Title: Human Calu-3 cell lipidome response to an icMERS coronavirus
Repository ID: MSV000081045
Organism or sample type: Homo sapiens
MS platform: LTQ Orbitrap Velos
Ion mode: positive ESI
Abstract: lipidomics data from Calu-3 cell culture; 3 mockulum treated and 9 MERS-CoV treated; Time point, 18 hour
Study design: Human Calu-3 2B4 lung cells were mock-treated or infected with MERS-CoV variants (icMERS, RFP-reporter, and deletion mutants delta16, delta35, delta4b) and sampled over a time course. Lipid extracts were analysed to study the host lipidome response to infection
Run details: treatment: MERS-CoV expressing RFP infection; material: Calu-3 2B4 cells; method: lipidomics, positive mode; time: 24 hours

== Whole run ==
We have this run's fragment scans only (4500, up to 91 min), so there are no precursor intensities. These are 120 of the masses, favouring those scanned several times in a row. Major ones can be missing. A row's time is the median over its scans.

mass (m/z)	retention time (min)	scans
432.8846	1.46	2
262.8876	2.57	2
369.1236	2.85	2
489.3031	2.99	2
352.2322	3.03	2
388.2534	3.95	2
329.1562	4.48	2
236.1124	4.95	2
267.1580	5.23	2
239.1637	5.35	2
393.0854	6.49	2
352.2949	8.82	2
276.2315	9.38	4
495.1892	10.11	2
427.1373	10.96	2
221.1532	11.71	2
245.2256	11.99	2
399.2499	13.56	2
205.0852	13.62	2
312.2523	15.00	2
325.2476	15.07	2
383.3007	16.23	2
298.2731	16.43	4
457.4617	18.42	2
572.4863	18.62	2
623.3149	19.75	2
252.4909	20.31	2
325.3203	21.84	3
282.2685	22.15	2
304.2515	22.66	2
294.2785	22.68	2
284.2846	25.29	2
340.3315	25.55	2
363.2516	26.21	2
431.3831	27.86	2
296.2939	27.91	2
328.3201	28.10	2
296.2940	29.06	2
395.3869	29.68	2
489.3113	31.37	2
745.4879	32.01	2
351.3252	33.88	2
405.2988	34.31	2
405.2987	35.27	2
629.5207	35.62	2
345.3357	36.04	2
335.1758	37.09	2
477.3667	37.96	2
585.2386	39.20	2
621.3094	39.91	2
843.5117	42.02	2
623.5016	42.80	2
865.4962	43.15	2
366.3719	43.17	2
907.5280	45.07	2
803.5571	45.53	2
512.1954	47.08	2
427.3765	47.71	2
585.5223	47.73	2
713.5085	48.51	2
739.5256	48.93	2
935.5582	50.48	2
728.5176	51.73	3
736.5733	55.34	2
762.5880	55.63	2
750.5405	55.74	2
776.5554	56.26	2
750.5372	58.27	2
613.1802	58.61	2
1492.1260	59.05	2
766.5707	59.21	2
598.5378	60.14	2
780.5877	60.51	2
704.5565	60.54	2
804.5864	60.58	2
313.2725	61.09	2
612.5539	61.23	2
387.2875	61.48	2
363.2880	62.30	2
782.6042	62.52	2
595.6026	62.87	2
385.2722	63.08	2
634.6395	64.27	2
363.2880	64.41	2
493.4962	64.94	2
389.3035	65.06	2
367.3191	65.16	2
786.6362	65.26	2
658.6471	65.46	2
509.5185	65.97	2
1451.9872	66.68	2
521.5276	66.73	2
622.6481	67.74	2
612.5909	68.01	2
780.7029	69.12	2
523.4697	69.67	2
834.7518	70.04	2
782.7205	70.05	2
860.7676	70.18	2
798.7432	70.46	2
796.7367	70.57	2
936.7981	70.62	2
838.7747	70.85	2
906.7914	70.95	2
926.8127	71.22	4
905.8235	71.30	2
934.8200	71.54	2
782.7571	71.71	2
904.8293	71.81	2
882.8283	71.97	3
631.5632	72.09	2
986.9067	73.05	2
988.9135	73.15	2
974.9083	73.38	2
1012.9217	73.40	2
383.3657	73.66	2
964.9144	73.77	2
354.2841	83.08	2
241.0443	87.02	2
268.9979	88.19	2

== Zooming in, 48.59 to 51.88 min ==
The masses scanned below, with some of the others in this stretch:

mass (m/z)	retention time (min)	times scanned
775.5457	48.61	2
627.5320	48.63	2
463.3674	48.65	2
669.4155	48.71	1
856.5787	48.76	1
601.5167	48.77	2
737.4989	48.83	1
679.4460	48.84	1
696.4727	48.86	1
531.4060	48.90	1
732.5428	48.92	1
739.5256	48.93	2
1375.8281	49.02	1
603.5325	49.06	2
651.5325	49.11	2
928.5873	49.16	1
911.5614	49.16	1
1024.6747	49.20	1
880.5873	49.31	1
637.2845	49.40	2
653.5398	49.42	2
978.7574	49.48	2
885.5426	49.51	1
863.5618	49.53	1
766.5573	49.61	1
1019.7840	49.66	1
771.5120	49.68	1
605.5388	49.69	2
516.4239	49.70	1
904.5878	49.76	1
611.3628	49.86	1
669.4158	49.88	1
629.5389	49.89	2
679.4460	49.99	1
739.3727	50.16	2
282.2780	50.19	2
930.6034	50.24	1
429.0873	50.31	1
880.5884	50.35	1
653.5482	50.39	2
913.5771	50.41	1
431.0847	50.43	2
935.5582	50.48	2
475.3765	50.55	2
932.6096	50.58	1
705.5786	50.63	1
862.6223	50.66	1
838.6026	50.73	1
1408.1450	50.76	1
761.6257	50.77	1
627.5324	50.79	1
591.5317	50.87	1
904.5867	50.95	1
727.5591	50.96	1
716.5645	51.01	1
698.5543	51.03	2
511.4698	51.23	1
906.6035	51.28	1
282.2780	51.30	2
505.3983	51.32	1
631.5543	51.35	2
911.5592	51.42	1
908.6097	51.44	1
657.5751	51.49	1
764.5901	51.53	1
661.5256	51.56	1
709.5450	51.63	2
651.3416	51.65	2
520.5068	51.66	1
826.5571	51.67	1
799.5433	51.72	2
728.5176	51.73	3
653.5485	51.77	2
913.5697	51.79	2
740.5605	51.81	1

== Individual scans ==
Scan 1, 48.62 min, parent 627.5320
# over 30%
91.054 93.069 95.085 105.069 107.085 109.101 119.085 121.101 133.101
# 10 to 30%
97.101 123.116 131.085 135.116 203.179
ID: Likely formula C41H72O5 ([M+H-H2O]+, ion C41H71O4+). Likely class: Glycerolipids.
Peak assignments: 91.054 = C7H7+; 93.069 = C7H9+; 95.085 = C7H11+; 97.101 = C7H13+; 105.069 = C8H9+; 107.085 = C8H11+; 109.101 = C8H13+; 119.085 = C9H11+; 121.101 = C9H13+; 123.116 = C9H15+; 131.085 = C10H11+; 133.101 = C10H13+; 135.116 = C10H15+; 203.179 = C15H23+

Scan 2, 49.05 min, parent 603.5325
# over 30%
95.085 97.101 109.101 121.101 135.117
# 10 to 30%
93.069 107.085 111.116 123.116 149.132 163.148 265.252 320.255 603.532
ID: Likely formula C39H72O5 ([M+H-H2O]+, ion C39H71O4+). Likely class: Glycerolipids.
Peak assignments: 93.069 = C7H9+; 95.085 = C7H11+; 97.101 = C7H13+; 107.085 = C8H11+; 109.101 = C8H13+; 111.116 = C8H15+; 121.101 = C9H13+; 123.116 = C9H15+; 135.117 = C10H15+; 149.132 = C11H17+; 163.148 = C12H19+; 265.252 = C18H33O+; 603.532 = C39H71O4+ precursor

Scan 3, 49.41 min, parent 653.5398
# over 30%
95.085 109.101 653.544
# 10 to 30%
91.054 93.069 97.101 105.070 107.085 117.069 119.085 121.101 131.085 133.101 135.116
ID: Low-mass fragments fit 135.116 C10H15+, 133.101 C10H13+, 131.085 C10H11+, 121.101 C9H13+, 119.085 C9H11+, 117.069 C9H9+, 109.101 C8H13+, 107.085 C8H11+, 105.070 C8H9+, 97.101 C7H13+, 95.085 C7H11+, 93.069 C7H9+, 91.054 C7H7+. Often a marker: 91.054 (benzyl or tropylium); isomers are possible. Formula candidates: C43H74O2P+, score 0.10. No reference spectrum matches.

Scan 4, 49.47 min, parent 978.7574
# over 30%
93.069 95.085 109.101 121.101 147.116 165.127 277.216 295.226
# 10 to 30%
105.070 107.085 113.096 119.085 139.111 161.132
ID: Likely formula C57H100O11 ([M+NH4]+, ion C57H104NO11+). Likely class: Glycerolipids.
Peak assignments: 93.069 = C7H9+; 95.085 = C7H11+; 105.070 = C8H9+; 107.085 = C8H11+; 109.101 = C8H13+; 113.096 = C7H13O+; 119.085 = C9H11+; 121.101 = C9H13+; 139.111 = C9H15O+; 147.116 = C11H15+; 161.132 = C12H17+; 165.127 = C11H17O+; 277.216 = C18H29O2+; 295.226 = C18H31O3+

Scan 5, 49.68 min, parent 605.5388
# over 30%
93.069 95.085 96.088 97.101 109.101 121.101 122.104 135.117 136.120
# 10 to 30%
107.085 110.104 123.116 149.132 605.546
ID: Low-mass fragments fit 149.132 C11H17+, 135.117 C10H15+, 123.116 C9H15+, 121.101 C9H13+, 109.101 C8H13+, 107.085 C8H11+, 97.101 C7H13+, 95.085 C7H11+, 93.069 C7H9+. Formula candidates: C41H69N2O+, score 0.13. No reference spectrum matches.

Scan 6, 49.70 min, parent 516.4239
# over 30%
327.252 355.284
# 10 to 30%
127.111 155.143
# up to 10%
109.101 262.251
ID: Likely formula C29H54O6 ([M+NH4]+, ion C29H58NO6+). Likely class: Glycerolipids.
Peak assignments: 109.101 = C8H13+; 127.111 = C8H15O+; 155.143 = C10H19O+; 327.252 = C19H35O4+; 355.284 = C21H39O4+

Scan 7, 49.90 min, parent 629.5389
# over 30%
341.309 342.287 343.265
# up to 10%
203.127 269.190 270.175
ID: Ion formula probably C41H71O4+. The selected precursor is its M+2 isotope peak.

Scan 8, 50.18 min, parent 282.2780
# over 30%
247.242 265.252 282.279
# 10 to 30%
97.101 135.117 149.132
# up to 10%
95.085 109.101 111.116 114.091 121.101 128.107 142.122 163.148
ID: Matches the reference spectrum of FA 18:1 amide: C18H35NO, ion [M+H]+. Compound class: fatty acid amide.
Peak assignments: 95.085 = C7H11+; 97.101 = C7H13+; 109.101 = C8H13+; 111.116 = C8H15+; 114.091 = C6H12NO+; 121.101 = C9H13+; 128.107 = C7H14NO+; 135.117 = C10H15+; 142.122 = C8H16NO+; 149.132 = C11H17+; 247.242 = C18H31+; 265.252 = C18H33O+; 282.279 = C18H36NO+ precursor

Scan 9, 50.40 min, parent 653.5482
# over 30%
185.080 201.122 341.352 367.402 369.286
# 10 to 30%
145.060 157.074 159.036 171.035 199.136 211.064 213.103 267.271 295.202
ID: Ion formula C43H73O4+; adduct and structure open. This scan alone may not settle the call.

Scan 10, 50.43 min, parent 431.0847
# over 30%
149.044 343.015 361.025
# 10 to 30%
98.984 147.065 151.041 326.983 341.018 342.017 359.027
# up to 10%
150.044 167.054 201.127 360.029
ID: Likely metal adduct ion.

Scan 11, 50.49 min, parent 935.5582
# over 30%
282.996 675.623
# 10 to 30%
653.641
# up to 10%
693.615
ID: Ion formula C49H85NaO13P+; adduct and structure open. This scan alone may not settle the call.

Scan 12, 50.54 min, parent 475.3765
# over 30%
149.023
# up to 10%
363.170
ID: Likely formula C30H50O4 ([M+H]+, ion C30H51O4+). Likely class: Benzene and substituted derivatives.
Peak assignments: 149.023 = C8H5O3+

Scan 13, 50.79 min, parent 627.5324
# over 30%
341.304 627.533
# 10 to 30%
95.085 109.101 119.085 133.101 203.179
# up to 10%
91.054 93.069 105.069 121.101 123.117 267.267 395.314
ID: Ion formula probably C41H71O4+.
Peak assignments: 91.054 = C7H7+; 93.069 = C7H9+; 95.085 = C7H11+; 105.069 = C8H9+; 109.101 = C8H13+; 119.085 = C9H11+; 121.101 = C9H13+; 123.117 = C9H15+; 133.101 = C10H13+; 203.179 = C15H23+; 267.267 = C18H35O+; 341.304 = C21H41O3+; 395.314 = C24H43O4+; 627.533 = C41H71O4+ precursor

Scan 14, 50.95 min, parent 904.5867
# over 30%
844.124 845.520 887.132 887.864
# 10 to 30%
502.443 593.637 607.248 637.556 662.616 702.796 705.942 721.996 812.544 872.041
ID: Ion formula probably C47H87NO13P+.

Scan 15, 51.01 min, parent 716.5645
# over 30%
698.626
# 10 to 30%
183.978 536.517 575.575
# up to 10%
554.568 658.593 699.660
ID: Ion formula probably C40H78NO9+. This ion alone may not settle the call. Some main peaks are unassigned, so the spectrum may be mixed.

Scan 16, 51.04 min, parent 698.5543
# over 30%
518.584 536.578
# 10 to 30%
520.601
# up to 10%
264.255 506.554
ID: Likely inorganic or metal-containing ion.

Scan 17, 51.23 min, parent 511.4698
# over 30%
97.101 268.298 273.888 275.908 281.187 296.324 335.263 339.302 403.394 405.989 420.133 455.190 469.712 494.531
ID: Ion formula probably C32H63O4+.

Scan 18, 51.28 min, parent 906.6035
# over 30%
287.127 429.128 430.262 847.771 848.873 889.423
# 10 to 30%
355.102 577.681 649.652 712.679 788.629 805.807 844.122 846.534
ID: Ion formula probably C47H89NO13P+. This scan alone may not settle the call. Some main peaks are unassigned, so the spectrum may be mixed.

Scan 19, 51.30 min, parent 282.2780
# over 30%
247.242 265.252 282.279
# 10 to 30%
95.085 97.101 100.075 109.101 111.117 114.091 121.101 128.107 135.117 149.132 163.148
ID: C18H35NO, seen as [M+H]+: FA 18:1 amide. (fatty acid amide).
Peak assignments: 95.085 = C7H11+; 97.101 = C7H13+; 100.075 = C5H10NO+; 109.101 = C8H13+; 111.117 = C8H15+; 114.091 = C6H12NO+; 121.101 = C9H13+; 128.107 = C7H14NO+; 135.117 = C10H15+; 149.132 = C11H17+; 247.242 = C18H31+; 265.252 = C18H33O+; 282.279 = C18H36NO+ precursor

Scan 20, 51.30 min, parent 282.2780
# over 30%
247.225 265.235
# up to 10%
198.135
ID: Ion formula C18H36NO+; adduct and structure open. This scan alone may not settle the call. Some main peaks are unassigned, so the spectrum may be mixed.

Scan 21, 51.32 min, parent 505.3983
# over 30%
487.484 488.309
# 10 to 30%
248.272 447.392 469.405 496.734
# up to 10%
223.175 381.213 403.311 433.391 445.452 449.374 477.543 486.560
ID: Ion formula C30H53N2O4+; adduct and structure open. This scan alone may not settle the call.

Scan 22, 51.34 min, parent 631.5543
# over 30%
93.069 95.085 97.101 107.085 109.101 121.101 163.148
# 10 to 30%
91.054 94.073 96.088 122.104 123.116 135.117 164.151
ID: Low-mass fragments fit 163.148 C12H19+, 135.117 C10H15+, 123.116 C9H15+, 121.101 C9H13+, 109.101 C8H13+, 107.085 C8H11+, 97.101 C7H13+, 95.085 C7H11+, 93.069 C7H9+, 91.054 C7H7+. Often a marker: 91.054 (benzyl or tropylium); isomers are possible. Formula candidates: C43H71N2O+, score 0.37. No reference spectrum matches.

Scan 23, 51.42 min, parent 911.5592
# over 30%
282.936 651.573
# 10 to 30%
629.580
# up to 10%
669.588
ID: Ion formula C47H85NaO13P+; adduct and structure open. This scan alone may not settle the call.

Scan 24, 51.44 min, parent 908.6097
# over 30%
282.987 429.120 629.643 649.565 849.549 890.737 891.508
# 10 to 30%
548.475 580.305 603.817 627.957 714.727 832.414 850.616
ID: Ion formula probably C47H89NO13P+. The selected precursor is its M+2 isotope peak.

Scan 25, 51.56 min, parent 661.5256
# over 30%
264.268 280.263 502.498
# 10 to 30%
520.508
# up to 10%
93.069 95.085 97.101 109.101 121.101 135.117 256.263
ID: Likely the lipid PE-Cer 34:1;O2 (C36H73N2O6P, [M+H]+).
Peak assignments: 95.085 = C7H11+; 97.101 = C7H13+; 121.101 = C9H13+; 135.117 = C10H15+; 256.263 = C16H34NO+; 264.268 = C18H34N+; 280.263 = C18H34NO+; 502.498 = C34H64NO+; 520.508 = C34H66NO2+

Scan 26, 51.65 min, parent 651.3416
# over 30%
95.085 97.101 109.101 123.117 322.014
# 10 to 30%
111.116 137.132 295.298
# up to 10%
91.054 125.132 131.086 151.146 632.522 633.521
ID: Low-mass fragments fit 137.132 C10H17+, 131.086 C10H11+, 125.132 C9H17+, 123.117 C9H15+, 111.116 C8H15+, 109.101 C8H13+, 97.101 C7H13+, 95.085 C7H11+, 91.054 C7H7+. No formula scored well. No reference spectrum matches.

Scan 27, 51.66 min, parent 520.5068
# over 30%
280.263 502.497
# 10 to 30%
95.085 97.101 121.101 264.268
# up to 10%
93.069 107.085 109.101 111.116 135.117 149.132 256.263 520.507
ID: Likely formula C34H67NO3 ([M+H-H2O]+, ion C34H66NO2+). Likely class: Sphingolipids.
Peak assignments: 93.069 = C7H9+; 95.085 = C7H11+; 97.101 = C7H13+; 107.085 = C8H11+; 109.101 = C8H13+; 111.116 = C8H15+; 121.101 = C9H13+; 135.117 = C10H15+; 256.263 = C16H34NO+; 264.268 = C18H34N+; 280.263 = C18H34NO+; 502.497 = C34H64NO+; 520.507 = C34H66NO2+ precursor

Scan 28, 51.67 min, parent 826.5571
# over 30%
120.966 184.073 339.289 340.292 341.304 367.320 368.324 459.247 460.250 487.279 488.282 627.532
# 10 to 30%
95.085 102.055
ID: Ion formula C45H81NO10P+; adduct and structure open. Likely class: Glycerophospholipids. This scan alone may not settle the call.
Peak assignments: 95.085 = C7H11+; 102.055 = C4H8NO2+; 184.073 = C5H15NO4P+; 339.289 = C21H39O3+; 341.304 = C21H41O3+; 367.320 = C23H43O3+; 487.279 = C25H44O7P+; 627.532 = C41H71O4+

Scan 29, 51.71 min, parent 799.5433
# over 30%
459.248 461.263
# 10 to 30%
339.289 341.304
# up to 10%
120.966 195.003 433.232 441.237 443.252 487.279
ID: Ion formula probably C42H81NaO10P+.
Peak assignments: 195.003 = C3H9NaO6P+; 339.289 = C21H39O3+; 341.304 = C21H41O3+; 433.232 = C19H39NaO7P+; 441.237 = C21H39NaO6P+; 443.252 = C21H41NaO6P+

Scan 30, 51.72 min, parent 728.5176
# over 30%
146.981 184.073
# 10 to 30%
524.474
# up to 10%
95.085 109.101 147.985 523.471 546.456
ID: Likely formula C38H76NO8P ([M+Na]+, ion C38H76NNaO8P+). Likely class: Glycerophospholipids.
Peak assignments: 95.085 = C7H11+; 109.101 = C8H13+; 146.981 = C2H5NaO4P+

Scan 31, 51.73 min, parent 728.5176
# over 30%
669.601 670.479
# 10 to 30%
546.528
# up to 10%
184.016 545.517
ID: Ion formula C38H76NNaO8P+; adduct and structure open. This scan alone may not settle the call.

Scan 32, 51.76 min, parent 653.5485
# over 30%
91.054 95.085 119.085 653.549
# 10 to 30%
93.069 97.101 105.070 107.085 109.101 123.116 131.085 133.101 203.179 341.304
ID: Ion formula C43H73O4+; adduct and structure open. Likely class: Glycerolipids.
Peak assignments: 91.054 = C7H7+; 93.069 = C7H9+; 95.085 = C7H11+; 97.101 = C7H13+; 105.070 = C8H9+; 107.085 = C8H11+; 109.101 = C8H13+; 119.085 = C9H11+; 123.116 = C9H15+; 131.085 = C10H11+; 133.101 = C10H13+; 203.179 = C15H23+; 341.304 = C21H41O3+; 653.549 = C43H73O4+ precursor

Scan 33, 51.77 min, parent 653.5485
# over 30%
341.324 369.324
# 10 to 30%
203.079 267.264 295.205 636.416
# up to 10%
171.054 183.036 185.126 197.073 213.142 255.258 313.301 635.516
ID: Ion formula C43H73O4+; adduct and structure open. This scan alone may not settle the call. Some main peaks are unassigned, so the spectrum may be mixed.

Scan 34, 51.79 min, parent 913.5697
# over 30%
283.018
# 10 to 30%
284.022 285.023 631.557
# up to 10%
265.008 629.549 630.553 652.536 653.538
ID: Likely formula C47H87O13P ([M+Na]+, ion C47H87NaO13P+). This scan alone may not settle the call.
Peak assignments: 283.018 = C6H13NaO9P+; 285.023 = C11H9O9+

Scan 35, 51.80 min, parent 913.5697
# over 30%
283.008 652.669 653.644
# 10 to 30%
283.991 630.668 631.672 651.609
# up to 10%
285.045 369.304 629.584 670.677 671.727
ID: Likely formula C47H87O13P ([M+Na]+, ion C47H87NaO13P+). This scan alone may not settle the call.
Peak assignments: 283.008 = C11H7O9+; 651.609 = C45H79O2+; 653.644 = C42H85O4+

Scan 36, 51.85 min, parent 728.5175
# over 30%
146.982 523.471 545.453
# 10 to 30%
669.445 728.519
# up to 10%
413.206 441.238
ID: Likely formula C38H76NO8P ([M+Na]+, ion C38H76NNaO8P+). Likely class: Glycerophospholipids.
Peak assignments: 146.982 = C2H5NaO4P+; 523.471 = C33H63O4+; 669.445 = C35H67NaO8P+; 728.519 = C38H76NNaO8P+ precursor

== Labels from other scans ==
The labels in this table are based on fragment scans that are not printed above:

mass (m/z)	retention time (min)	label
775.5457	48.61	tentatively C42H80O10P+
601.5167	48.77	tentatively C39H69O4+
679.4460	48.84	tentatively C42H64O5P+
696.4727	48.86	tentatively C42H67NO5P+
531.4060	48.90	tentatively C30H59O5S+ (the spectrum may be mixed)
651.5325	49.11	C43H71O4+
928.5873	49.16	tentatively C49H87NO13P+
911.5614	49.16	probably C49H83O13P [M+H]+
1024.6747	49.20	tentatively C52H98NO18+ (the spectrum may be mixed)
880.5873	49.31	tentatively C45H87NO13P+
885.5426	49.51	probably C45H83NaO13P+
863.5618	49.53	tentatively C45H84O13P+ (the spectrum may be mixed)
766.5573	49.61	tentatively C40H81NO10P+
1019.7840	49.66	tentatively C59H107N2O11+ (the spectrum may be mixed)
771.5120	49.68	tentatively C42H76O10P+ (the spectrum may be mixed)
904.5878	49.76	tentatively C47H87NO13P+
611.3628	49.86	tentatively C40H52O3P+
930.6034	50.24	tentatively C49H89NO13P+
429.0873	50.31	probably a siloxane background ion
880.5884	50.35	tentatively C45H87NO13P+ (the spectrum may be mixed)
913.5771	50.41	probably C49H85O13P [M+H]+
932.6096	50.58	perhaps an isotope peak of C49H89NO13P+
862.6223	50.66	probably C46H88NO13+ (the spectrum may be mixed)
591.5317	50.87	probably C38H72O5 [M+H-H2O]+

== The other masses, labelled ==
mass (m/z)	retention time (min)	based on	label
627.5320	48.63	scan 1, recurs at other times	probably C41H72O5 [M+H-H2O]+ (perhaps background, or a peak's tail)
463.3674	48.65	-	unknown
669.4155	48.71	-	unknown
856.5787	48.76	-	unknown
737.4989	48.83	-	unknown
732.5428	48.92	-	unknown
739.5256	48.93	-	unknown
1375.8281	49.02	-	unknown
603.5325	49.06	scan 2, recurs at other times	probably C39H72O5 [M+H-H2O]+ (perhaps background, or a peak's tail)
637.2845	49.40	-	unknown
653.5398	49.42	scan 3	unknown
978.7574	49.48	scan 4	probably C57H100O11 [M+NH4]+
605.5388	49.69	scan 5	unknown
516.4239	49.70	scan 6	probably C29H54O6 [M+NH4]+
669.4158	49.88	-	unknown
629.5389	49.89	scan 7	perhaps an isotope peak of C41H71O4+
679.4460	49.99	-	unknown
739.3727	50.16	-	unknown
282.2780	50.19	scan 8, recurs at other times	putatively FA 18:1 amide, C18H35NO [M+H]+, usually a lab contaminant (perhaps background, or a peak's tail)
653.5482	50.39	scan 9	probably C43H73O4+
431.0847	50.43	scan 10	probably a metal adduct ion
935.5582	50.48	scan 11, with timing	probably [M+Na]+ of the molecule that gives 913.5771 (C49H85O13P)
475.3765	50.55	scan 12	probably C30H50O4 [M+H]+
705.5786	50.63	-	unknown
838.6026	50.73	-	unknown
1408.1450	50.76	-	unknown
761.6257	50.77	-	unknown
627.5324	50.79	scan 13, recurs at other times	tentatively C41H71O4+ (perhaps background, or a peak's tail)
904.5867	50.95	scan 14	tentatively C47H87NO13P+
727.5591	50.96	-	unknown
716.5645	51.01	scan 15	tentatively C40H78NO9+ (the spectrum may be mixed)
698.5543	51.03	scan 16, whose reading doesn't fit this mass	unknown
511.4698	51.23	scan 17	tentatively C32H63O4+
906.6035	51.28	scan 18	tentatively C47H89NO13P+ (the spectrum may be mixed)
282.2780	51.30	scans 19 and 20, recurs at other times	putatively FA 18:1 amide, C18H35NO [M+H]+, usually a lab contaminant (perhaps background, or a peak's tail)
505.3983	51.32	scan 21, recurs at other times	probably C30H53N2O4+ (perhaps background, or a peak's tail)
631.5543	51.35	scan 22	unknown
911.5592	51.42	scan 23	probably C47H85NaO13P+
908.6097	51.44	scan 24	perhaps an isotope peak of C47H89NO13P+
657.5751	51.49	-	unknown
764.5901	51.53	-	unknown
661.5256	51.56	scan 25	likely PE-Cer 34:1;O2, C36H73N2O6P [M+H]+
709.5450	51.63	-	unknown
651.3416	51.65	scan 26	unknown
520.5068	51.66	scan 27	probably C34H67NO3 [M+H-H2O]+
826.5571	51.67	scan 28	probably C45H81NO10P+
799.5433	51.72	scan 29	tentatively C42H81NaO10P+
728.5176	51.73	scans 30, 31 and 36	probably C38H76NO8P [M+Na]+
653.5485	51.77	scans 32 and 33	C43H73O4+
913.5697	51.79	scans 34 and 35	probably C47H87O13P [M+Na]+
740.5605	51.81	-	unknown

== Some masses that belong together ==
- At 50.41 min, 2 masses probably come from one molecule, C49H85O13P: 913.5771 [M+H]+ and 935.5582 [M+Na]+.